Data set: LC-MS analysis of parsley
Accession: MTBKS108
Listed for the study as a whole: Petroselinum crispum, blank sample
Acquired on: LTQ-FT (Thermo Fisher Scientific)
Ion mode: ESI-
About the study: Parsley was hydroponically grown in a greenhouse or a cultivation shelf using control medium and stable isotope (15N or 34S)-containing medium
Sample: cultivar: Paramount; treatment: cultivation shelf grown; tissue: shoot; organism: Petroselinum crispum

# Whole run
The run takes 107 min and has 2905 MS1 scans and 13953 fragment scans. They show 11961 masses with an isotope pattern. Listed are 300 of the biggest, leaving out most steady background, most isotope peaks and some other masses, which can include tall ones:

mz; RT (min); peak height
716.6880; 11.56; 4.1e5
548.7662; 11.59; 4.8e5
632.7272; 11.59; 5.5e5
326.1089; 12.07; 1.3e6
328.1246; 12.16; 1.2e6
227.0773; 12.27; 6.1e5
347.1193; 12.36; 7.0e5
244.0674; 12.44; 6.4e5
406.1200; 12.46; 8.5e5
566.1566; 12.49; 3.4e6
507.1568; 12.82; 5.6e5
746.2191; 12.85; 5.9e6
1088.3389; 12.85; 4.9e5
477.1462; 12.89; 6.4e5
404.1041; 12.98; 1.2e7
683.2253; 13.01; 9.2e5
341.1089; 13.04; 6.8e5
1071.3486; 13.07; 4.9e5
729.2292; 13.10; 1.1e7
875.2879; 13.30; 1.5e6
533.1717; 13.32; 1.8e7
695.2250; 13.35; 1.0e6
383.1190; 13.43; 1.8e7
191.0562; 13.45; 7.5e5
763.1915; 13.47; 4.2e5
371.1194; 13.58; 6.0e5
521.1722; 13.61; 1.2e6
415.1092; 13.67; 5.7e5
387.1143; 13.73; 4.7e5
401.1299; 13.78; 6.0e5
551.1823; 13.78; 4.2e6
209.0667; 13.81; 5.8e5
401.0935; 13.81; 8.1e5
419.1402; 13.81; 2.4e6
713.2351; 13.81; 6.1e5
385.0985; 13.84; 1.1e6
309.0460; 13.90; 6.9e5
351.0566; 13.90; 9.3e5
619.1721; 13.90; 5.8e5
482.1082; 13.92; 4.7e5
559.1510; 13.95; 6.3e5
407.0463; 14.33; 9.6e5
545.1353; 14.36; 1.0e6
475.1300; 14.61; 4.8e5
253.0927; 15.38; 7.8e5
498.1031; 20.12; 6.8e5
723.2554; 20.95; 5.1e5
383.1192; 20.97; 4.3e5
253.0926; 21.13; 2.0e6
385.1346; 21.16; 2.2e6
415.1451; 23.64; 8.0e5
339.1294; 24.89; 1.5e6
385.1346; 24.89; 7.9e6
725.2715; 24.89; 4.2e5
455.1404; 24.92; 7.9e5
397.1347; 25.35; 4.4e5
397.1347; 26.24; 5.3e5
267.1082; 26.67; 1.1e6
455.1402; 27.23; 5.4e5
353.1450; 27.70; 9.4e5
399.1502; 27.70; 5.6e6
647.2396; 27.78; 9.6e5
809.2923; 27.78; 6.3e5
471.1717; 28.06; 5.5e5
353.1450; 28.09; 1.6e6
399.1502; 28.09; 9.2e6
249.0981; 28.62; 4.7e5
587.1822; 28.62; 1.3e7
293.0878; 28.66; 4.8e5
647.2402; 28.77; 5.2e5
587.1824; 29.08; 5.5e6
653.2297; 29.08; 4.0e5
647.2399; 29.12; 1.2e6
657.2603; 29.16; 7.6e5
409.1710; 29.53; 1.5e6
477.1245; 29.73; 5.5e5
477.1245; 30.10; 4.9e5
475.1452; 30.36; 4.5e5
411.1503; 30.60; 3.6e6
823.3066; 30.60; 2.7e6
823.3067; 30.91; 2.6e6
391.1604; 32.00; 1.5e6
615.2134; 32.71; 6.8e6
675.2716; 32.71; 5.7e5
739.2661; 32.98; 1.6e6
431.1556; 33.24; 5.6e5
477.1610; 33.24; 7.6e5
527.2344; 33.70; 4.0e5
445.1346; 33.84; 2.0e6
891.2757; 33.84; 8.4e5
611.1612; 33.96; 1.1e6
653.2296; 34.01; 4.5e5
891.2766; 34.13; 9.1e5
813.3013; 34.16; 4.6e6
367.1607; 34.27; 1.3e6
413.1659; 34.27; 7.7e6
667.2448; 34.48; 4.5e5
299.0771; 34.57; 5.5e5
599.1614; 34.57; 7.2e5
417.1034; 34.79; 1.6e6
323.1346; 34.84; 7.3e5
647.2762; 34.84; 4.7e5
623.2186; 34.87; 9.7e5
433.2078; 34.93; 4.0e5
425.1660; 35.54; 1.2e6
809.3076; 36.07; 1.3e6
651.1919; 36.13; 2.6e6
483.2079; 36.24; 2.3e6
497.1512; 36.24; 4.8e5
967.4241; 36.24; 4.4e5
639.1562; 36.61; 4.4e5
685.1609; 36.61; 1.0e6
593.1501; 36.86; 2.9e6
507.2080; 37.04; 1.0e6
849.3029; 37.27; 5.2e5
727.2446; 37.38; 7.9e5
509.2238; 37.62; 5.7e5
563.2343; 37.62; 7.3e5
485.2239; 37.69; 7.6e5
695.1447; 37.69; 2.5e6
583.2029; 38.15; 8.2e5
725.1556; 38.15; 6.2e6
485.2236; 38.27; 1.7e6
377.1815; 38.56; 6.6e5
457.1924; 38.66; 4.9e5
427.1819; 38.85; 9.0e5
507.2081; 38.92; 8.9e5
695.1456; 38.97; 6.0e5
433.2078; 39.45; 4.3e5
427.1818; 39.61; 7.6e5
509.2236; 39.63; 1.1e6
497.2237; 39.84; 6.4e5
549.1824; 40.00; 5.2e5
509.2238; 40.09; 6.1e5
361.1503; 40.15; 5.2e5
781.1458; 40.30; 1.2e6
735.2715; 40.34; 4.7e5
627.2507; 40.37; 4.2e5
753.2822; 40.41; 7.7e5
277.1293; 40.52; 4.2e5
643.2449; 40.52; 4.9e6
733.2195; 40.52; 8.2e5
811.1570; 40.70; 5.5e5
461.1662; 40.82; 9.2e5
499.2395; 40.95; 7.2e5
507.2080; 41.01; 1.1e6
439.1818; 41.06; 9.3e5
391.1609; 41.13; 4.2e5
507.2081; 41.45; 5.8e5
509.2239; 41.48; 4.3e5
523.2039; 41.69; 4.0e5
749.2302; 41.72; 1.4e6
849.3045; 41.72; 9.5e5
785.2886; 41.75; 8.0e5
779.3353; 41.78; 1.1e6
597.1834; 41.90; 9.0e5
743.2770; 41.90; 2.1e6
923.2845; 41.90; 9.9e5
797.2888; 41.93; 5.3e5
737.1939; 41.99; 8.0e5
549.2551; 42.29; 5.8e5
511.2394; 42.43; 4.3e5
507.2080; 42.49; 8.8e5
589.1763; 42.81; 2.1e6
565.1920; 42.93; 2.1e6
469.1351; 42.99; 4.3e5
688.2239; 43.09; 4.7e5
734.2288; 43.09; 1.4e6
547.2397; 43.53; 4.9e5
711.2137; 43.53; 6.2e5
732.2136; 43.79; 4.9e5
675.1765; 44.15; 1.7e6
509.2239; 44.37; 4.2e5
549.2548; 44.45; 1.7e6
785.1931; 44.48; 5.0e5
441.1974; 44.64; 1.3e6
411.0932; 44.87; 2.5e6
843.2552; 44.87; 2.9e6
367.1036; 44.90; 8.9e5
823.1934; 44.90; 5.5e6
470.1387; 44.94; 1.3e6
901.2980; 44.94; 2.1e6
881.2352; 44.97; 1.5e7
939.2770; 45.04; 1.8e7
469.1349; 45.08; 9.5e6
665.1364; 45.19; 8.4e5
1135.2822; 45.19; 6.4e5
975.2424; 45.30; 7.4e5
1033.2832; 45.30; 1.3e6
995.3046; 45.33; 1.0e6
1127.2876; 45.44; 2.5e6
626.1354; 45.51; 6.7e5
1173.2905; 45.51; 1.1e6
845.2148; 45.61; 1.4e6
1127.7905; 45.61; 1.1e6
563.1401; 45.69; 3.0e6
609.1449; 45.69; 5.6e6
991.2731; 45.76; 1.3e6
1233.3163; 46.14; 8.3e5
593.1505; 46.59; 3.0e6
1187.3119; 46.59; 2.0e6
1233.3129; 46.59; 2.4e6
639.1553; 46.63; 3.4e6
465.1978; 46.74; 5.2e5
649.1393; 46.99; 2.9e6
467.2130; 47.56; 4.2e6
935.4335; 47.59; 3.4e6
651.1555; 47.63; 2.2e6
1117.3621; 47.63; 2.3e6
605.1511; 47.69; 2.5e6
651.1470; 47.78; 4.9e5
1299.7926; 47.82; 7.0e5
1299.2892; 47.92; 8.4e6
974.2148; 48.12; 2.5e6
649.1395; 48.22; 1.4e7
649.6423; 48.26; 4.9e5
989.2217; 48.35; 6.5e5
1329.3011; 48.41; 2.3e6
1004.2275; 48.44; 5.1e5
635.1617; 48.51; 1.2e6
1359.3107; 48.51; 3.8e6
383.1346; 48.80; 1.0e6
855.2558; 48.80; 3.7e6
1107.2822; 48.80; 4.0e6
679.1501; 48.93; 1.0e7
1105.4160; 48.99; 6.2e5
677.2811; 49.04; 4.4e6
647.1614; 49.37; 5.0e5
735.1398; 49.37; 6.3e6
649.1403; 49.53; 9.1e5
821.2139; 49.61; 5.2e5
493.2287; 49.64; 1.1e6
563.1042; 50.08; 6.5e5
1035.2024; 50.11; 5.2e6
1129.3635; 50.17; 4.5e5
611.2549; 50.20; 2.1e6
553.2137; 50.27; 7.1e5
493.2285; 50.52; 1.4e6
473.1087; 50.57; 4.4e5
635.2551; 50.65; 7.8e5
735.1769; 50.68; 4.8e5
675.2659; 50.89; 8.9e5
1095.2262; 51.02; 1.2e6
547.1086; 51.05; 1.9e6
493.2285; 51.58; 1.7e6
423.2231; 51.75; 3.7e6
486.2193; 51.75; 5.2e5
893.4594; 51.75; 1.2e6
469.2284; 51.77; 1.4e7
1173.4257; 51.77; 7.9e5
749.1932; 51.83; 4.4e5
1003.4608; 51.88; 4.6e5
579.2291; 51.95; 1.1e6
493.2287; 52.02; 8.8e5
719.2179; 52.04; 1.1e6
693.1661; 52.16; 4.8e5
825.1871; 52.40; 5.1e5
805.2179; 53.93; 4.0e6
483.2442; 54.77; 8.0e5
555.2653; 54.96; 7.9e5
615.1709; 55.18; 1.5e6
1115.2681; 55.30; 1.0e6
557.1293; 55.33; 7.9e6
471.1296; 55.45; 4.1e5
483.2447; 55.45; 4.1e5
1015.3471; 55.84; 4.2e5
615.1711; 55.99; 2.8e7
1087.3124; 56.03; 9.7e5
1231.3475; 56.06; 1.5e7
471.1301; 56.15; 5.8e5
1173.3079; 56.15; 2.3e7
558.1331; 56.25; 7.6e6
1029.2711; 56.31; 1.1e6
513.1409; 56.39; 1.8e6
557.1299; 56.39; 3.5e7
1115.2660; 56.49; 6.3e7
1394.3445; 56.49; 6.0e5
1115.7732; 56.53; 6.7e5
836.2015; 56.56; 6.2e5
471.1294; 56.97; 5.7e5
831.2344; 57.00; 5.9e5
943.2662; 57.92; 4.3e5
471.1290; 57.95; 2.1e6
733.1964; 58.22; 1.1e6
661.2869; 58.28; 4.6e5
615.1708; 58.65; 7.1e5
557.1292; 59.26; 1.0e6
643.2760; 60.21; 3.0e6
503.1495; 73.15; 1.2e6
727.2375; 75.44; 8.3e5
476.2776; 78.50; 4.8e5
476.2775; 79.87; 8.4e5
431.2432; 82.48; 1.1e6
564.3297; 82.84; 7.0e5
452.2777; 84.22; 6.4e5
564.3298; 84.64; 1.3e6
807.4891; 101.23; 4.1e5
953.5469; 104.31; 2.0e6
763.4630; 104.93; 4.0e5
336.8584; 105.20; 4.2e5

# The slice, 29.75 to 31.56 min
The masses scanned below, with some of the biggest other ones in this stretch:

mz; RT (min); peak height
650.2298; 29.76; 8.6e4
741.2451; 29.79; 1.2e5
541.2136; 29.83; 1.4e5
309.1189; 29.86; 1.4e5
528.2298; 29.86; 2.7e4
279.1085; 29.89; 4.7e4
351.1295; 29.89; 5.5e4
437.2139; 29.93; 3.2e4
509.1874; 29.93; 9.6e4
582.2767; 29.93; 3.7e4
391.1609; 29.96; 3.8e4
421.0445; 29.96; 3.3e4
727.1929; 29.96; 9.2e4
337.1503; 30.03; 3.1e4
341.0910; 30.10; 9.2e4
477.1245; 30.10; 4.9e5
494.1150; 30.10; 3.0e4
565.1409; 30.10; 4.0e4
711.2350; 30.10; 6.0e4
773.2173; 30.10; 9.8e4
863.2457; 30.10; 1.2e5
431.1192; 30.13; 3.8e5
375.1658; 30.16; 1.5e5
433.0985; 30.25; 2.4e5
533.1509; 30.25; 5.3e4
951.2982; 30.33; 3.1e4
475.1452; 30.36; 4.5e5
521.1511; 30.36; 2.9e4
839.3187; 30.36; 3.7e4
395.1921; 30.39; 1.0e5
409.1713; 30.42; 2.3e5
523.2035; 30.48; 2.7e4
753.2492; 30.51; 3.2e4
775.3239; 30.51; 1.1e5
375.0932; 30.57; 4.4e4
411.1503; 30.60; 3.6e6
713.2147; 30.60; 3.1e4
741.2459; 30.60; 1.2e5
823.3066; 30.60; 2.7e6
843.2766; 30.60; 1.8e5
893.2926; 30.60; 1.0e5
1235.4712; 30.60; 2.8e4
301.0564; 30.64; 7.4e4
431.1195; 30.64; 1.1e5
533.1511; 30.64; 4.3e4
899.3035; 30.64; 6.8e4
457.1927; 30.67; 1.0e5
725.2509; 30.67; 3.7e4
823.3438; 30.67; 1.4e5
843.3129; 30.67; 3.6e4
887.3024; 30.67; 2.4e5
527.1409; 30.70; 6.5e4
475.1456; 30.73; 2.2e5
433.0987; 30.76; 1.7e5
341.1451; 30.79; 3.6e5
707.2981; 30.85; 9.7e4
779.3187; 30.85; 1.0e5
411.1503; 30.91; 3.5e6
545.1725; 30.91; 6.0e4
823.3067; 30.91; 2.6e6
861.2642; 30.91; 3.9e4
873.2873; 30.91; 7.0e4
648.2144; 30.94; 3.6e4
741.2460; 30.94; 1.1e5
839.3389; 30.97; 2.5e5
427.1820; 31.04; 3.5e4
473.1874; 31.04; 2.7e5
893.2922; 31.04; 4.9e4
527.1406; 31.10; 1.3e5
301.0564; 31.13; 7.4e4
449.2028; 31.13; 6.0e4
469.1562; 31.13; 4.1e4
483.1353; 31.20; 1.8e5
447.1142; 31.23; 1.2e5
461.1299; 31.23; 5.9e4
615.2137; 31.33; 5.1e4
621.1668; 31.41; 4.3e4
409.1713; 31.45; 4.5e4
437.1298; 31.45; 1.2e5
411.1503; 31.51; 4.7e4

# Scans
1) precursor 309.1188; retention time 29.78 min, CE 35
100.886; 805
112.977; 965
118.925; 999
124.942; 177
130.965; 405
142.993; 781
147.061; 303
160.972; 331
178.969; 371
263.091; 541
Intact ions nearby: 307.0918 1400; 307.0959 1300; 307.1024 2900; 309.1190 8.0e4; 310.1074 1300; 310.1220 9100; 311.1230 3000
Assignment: Composition C12H21O9-; not identified further. A better scan would help confirm this. Some main peaks are unassigned, so the spectrum may be mixed.

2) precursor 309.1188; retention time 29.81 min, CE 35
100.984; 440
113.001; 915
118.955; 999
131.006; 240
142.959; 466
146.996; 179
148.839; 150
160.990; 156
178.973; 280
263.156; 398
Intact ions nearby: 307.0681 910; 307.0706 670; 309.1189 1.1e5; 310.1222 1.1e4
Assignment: Composition C12H21O9-; not identified further. A better scan would help confirm this. Some main peaks are unassigned, so the spectrum may be mixed.

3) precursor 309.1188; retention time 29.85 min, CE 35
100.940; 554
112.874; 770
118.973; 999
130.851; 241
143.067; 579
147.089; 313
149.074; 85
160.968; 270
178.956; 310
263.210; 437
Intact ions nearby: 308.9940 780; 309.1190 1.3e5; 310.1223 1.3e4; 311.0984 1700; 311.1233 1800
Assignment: Composition C12H21O9-; not identified further. A better scan would help confirm this. Some main peaks are unassigned, so the spectrum may be mixed.

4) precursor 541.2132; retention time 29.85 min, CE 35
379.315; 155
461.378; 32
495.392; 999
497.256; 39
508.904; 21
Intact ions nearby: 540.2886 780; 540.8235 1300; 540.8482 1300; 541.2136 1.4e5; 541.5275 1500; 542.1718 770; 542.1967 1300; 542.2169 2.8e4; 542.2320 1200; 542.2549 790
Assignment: Ion formula probably C22H37O15-. A better scan would help confirm this. Some main peaks are unassigned, so the spectrum may be mixed.

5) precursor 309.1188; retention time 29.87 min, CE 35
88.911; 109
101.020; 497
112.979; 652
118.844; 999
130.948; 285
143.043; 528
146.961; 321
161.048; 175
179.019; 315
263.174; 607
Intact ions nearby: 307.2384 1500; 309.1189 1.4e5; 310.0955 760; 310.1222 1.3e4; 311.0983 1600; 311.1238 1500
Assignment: Composition C12H21O9-; not identified further. A better scan would help confirm this. Some main peaks are unassigned, so the spectrum may be mixed.

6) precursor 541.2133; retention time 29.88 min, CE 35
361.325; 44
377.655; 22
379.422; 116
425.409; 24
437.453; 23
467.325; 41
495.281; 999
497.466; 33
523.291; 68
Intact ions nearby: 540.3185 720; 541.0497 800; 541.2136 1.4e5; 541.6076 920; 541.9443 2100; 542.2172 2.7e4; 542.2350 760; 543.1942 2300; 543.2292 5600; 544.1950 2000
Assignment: Ion formula probably C22H37O15-. A better scan would help confirm this. Some main peaks are unassigned, so the spectrum may be mixed.

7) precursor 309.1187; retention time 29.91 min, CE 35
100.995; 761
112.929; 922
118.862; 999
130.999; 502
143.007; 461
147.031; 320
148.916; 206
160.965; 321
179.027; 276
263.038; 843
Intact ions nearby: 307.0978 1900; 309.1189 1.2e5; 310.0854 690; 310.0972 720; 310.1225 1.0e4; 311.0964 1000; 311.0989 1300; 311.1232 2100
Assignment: Composition C12H21O9-; not identified further. A better scan would help confirm this. Some main peaks are unassigned, so the spectrum may be mixed.

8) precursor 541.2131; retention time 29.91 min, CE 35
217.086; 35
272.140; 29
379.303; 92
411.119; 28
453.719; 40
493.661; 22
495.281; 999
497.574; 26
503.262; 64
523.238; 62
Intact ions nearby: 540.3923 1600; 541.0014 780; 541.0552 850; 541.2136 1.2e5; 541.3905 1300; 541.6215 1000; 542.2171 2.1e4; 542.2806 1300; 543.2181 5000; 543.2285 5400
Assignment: Ion formula probably C22H37O15-. A better scan would help confirm this. Some main peaks are unassigned, so the spectrum may be mixed.

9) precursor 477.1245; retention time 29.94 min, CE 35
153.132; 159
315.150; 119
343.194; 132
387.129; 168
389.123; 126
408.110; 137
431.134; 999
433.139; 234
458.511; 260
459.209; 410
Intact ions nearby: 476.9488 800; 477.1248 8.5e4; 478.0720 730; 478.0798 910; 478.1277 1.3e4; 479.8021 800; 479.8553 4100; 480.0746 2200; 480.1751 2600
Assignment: Composition C19H25O14-; not identified further. This ion alone may not settle the call. Some main peaks are unassigned, so the spectrum may be mixed.

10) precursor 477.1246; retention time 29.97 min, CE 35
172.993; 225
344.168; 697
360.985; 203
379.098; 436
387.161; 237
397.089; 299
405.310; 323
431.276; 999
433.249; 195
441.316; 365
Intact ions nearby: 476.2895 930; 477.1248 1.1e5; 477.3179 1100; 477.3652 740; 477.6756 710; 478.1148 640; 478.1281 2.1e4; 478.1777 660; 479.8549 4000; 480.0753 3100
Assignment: Composition C19H25O14-; not identified further. This ion alone may not settle the call. Some main peaks are unassigned, so the spectrum may be mixed.

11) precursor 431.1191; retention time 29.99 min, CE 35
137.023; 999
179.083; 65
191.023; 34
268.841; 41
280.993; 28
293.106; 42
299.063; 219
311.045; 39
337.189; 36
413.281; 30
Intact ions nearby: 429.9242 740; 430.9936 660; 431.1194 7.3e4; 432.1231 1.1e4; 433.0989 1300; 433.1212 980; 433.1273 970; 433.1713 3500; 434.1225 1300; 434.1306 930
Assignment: Elutes with scan 9, and the two masses fit one molecule, C18H24O12, as [M+HCOO]- there and [M-H]- here. The ion is then C18H23O12-.

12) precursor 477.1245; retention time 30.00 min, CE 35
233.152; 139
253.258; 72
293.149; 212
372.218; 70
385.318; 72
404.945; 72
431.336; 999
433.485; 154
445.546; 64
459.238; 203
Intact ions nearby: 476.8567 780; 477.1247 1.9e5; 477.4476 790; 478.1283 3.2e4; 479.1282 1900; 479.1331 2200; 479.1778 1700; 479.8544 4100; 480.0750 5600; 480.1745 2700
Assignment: Composition C19H25O14-; not identified further. This ion alone may not settle the call. Some main peaks are unassigned, so the spectrum may be mixed.

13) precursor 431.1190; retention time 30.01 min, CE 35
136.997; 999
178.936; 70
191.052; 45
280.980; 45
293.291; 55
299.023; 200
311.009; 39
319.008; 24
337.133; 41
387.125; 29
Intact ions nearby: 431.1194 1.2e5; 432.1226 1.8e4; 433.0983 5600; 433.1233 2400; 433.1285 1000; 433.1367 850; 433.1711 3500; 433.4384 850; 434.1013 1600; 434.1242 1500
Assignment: Comes out with scan 9, and the two masses fit one molecule, C18H24O12, as [M+HCOO]- there and [M-H]- here. So this ion is probably C18H23O12-.

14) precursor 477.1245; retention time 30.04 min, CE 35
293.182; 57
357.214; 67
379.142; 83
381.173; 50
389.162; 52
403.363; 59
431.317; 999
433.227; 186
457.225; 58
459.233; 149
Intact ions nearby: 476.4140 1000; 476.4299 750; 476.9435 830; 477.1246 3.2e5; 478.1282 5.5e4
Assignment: Composition C19H25O14-; not identified further. This ion alone may not settle the call. Some main peaks are unassigned, so the spectrum may be mixed.

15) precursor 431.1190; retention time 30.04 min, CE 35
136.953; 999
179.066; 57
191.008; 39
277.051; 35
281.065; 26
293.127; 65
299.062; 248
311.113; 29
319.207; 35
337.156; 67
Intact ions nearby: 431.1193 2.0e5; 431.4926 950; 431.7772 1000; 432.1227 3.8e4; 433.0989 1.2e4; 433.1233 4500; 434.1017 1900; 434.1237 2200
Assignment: Comes out with scan 9, and together they fit one molecule, C18H24O12, as [M+HCOO]- there and [M-H]- here. That would make the ion C18H23O12-.

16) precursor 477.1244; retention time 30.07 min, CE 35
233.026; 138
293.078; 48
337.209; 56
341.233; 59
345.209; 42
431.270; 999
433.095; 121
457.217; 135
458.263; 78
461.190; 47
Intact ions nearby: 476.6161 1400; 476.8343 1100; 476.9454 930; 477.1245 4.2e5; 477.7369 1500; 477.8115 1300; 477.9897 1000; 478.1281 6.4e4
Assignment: Ion formula probably C19H25O14-. This ion alone may not settle the call. Some main peaks are unassigned, so the spectrum may be mixed.

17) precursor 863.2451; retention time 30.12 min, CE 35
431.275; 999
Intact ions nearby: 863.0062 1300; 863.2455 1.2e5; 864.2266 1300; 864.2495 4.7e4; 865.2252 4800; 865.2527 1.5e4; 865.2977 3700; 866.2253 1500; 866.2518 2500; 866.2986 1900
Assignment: Likely formula C18H24O12 ([2M-H]-, ion C36H47O24-). This ion alone may not settle the call. (p = 0.70)

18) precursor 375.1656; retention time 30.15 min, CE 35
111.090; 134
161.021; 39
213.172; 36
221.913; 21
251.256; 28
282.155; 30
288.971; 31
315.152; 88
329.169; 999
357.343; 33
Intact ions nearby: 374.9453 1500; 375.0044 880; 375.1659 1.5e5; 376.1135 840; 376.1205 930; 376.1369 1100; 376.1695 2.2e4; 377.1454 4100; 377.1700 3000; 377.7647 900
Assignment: Ion formula probably C17H27O9-. A better scan would help confirm this. Some main peaks are unassigned, so the spectrum may be mixed.

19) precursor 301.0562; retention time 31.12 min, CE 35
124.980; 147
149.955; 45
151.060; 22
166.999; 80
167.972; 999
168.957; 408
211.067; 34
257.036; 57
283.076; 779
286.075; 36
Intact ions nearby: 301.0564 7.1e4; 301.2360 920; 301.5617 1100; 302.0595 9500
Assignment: Likely inorganic or metal-containing ion. A better scan would help confirm this. (p = 0.78)

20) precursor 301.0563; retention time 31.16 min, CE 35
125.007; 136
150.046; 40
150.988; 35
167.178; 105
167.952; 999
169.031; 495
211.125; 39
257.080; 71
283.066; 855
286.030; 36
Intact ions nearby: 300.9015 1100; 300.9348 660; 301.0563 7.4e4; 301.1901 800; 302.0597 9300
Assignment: Likely inorganic or metal-containing ion. A better scan would help confirm this. (p = 0.78)

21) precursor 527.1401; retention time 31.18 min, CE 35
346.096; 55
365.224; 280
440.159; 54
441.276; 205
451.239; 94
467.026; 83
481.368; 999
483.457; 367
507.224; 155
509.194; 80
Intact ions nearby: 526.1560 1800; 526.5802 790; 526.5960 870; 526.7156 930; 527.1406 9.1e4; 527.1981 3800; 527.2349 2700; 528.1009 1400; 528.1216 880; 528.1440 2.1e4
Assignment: Ion formula probably C23H27O14-. Some main peaks are unassigned, so the spectrum may be mixed.

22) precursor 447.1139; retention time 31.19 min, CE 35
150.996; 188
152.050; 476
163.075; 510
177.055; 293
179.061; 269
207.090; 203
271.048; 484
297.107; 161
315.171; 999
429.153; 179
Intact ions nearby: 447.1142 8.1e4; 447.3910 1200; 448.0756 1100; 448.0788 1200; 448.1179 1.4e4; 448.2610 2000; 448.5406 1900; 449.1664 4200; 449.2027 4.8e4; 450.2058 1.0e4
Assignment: Composition C18H23O13-; not identified further. A better scan would help confirm this. Some main peaks are unassigned, so the spectrum may be mixed.

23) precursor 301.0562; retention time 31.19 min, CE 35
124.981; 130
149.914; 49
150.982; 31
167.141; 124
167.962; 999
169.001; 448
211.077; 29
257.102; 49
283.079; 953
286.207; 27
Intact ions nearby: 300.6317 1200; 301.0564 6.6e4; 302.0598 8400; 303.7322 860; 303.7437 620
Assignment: Likely inorganic or metal-containing ion. A better scan would help confirm this. (p = 0.78)

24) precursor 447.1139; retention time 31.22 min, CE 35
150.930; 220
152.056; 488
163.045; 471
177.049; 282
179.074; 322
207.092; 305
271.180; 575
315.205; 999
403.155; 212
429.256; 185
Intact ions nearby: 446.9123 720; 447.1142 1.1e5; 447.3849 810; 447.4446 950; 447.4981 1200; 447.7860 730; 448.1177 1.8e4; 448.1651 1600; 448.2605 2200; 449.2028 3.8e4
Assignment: Composition C18H23O13-; not identified further. A better scan would help confirm this. Some main peaks are unassigned, so the spectrum may be mixed.

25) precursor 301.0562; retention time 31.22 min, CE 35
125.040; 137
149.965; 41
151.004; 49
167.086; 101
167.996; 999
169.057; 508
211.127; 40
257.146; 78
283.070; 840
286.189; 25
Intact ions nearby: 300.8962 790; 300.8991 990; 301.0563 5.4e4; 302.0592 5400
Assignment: Likely inorganic or metal-containing ion. A better scan would help confirm this. (p = 0.78)

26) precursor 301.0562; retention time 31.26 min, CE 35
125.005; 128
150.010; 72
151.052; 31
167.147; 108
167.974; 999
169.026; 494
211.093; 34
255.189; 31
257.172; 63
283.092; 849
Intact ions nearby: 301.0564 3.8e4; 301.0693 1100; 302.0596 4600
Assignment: Likely inorganic or metal-containing ion. A better scan would help confirm this. (p = 0.78)

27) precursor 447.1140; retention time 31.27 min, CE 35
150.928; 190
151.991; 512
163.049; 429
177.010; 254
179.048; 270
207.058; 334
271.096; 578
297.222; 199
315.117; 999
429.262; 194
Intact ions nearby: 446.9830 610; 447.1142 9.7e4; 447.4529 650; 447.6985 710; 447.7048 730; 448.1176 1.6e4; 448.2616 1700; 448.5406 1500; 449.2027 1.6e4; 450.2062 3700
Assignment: Composition C18H23O13-; not identified further. A better scan would help confirm this. Some main peaks are unassigned, so the spectrum may be mixed.

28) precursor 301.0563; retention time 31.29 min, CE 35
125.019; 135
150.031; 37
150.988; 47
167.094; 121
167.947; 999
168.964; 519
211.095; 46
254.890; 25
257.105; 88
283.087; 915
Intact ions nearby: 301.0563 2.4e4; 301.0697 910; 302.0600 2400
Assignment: Likely inorganic or metal-containing ion. A better scan would help confirm this. (p = 0.78)

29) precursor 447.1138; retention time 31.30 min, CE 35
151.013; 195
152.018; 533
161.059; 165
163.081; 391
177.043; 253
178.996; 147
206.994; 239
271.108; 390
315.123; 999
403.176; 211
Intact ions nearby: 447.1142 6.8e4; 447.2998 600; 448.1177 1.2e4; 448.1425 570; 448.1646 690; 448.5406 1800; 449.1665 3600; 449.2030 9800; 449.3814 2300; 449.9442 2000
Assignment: Composition C18H23O13-; not identified further. A better scan would help confirm this. Some main peaks are unassigned, so the spectrum may be mixed.

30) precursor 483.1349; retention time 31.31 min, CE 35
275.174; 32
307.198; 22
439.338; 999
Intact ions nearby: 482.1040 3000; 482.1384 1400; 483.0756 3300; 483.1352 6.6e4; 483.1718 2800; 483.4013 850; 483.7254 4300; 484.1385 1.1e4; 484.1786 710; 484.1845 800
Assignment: Ion formula probably C18H27O15-. This ion alone may not settle the call. Some main peaks are unassigned, so the spectrum may be mixed.

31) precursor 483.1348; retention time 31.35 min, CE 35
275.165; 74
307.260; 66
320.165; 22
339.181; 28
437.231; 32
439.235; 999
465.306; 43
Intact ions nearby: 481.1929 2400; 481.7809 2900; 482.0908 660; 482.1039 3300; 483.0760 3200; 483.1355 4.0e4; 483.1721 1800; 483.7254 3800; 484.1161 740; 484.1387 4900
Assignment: Ion formula probably C18H27O15-. This ion alone may not settle the call. Some main peaks are unassigned, so the spectrum may be mixed.

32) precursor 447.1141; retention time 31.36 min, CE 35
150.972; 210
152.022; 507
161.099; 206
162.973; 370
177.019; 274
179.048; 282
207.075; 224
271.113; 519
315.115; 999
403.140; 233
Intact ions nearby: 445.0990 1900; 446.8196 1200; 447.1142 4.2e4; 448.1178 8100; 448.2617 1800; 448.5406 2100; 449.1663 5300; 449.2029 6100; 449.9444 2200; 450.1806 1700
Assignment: Composition C18H23O13-; not identified further. A better scan would help confirm this. Some main peaks are unassigned, so the spectrum may be mixed.

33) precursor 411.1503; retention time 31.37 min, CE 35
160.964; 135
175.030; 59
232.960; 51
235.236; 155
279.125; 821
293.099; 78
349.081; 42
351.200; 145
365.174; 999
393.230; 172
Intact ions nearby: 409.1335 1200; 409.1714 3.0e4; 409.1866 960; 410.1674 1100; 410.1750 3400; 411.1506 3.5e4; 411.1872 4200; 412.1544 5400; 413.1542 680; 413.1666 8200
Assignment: Composition C16H27O12-; not identified further. A better scan would help confirm this. Some main peaks are unassigned, so the spectrum may be mixed.

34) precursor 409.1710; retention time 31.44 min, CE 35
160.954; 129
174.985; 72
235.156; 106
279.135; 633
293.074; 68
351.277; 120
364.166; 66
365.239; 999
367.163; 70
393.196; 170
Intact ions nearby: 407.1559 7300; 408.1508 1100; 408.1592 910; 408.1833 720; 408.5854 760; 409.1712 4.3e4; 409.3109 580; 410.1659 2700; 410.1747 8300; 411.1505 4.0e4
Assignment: Ion formula probably C17H29O11-. This ion alone may not settle the call. Some main peaks are unassigned, so the spectrum may be mixed.

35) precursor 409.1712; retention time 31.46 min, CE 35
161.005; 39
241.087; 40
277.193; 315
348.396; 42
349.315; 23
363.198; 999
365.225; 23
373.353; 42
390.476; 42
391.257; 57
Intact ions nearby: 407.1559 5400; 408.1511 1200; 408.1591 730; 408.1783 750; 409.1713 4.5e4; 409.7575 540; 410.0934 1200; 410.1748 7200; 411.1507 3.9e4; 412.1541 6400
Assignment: Ion formula probably C17H29O11-. This ion alone may not settle the call. Some main peaks are unassigned, so the spectrum may be mixed.

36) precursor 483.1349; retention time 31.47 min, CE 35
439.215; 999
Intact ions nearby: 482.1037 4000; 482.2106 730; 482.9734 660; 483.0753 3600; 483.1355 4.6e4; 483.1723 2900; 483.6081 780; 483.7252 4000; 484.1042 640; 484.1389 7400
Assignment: Ion formula probably C18H27O15-. This ion alone may not settle the call. Some main peaks are unassigned, so the spectrum may be mixed.

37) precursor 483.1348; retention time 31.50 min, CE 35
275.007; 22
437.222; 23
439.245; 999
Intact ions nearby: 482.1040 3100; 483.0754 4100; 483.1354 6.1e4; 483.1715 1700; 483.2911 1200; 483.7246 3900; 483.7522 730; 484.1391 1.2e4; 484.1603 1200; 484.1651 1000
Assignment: Ion formula probably C18H27O15-. This ion alone may not settle the call. Some main peaks are unassigned, so the spectrum may be mixed.

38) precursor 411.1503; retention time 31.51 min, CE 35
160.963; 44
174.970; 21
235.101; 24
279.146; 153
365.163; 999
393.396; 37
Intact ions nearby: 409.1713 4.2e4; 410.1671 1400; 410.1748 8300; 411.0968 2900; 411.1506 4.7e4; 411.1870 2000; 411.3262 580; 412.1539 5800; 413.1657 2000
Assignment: Composition C16H27O12-; not identified further. A better scan would help confirm this. Some main peaks are unassigned, so the spectrum may be mixed.

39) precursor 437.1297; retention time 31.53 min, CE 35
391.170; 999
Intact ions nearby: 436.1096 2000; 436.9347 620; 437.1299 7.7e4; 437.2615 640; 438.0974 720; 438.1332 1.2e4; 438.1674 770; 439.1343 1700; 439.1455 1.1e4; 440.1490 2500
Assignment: Ion formula probably C17H25O13-. A better scan would help confirm this. Some main peaks are unassigned, so the spectrum may be mixed.

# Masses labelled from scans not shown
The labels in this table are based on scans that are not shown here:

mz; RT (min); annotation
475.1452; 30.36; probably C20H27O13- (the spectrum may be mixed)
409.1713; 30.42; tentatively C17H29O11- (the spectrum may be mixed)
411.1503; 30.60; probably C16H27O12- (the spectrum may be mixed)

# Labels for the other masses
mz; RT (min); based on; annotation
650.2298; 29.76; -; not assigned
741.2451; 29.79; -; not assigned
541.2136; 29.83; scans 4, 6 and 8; tentatively C22H37O15- (the spectrum may be mixed)
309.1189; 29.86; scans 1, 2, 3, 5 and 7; probably C12H21O9- (the spectrum may be mixed)
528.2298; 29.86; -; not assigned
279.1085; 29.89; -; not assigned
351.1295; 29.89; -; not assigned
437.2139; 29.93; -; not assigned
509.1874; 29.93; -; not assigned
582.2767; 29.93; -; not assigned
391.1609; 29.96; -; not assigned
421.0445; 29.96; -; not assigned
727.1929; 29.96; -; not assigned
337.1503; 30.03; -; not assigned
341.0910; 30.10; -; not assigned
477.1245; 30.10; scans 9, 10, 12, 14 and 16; probably C19H25O14- (the spectrum may be mixed), which with 431.1192 and 494.1150 fits [M+HCOO]- of C18H24O12
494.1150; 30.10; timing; probably [M+NO3]- of the molecule that gives 477.1245 (C18H24O12)
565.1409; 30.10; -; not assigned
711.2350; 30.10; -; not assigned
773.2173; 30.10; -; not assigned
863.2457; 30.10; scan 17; probably C18H24O12 [2M-H]-
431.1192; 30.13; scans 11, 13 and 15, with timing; probably [M-H]- of the molecule that gives 477.1245 (C18H24O12)
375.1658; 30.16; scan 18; tentatively C17H27O9- (the spectrum may be mixed)
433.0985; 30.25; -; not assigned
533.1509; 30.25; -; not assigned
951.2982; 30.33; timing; probably [2M-H]- of the molecule that gives 475.1452 (C20H28O13)
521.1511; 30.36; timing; probably [M+HCOO]- of the molecule that gives 475.1452 (C20H28O13)
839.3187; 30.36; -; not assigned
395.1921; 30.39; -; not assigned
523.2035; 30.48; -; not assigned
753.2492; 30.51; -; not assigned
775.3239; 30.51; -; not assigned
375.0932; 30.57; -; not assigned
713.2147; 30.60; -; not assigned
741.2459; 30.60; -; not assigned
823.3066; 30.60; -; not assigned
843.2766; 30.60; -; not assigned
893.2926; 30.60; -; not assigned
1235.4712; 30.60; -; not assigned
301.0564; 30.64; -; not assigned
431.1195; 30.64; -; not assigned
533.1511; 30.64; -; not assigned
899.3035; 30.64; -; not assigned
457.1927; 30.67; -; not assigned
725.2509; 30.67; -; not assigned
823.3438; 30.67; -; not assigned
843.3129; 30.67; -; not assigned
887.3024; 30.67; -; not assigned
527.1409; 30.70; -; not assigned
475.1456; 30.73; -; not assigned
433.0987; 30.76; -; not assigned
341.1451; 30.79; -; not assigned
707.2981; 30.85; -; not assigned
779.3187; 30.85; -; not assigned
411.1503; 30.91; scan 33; probably C16H27O12- (the spectrum may be mixed)
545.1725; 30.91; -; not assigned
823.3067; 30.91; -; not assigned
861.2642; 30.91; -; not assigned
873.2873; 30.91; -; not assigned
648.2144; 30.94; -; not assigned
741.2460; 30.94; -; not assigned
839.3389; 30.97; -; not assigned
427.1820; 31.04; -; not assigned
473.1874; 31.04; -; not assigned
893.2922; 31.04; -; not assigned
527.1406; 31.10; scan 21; tentatively C23H27O14- (the spectrum may be mixed)
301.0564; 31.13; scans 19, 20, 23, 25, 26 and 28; probably an inorganic or metal-containing ion
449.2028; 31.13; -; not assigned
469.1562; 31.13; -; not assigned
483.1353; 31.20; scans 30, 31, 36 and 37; tentatively C18H27O15- (the spectrum may be mixed)
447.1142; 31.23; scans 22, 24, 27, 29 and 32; probably C18H23O13- (the spectrum may be mixed)
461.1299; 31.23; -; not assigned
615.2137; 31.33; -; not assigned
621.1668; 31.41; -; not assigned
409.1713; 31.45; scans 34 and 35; tentatively C17H29O11- (the spectrum may be mixed)
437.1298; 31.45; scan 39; tentatively C17H25O13- (the spectrum may be mixed)
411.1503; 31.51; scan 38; probably C16H27O12- (the spectrum may be mixed)

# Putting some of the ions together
- At 30.10 min, 3 masses probably come from one molecule, C18H24O12: 477.1245 [M+HCOO]-, 431.1192 [M-H]- and 494.1150 [M+NO3]-.
- At 30.36 min, 3 masses probably come from one molecule, C20H28O13: 475.1452 [M-H]-, 521.1511 [M+HCOO]- and 951.2982 [2M-H]-.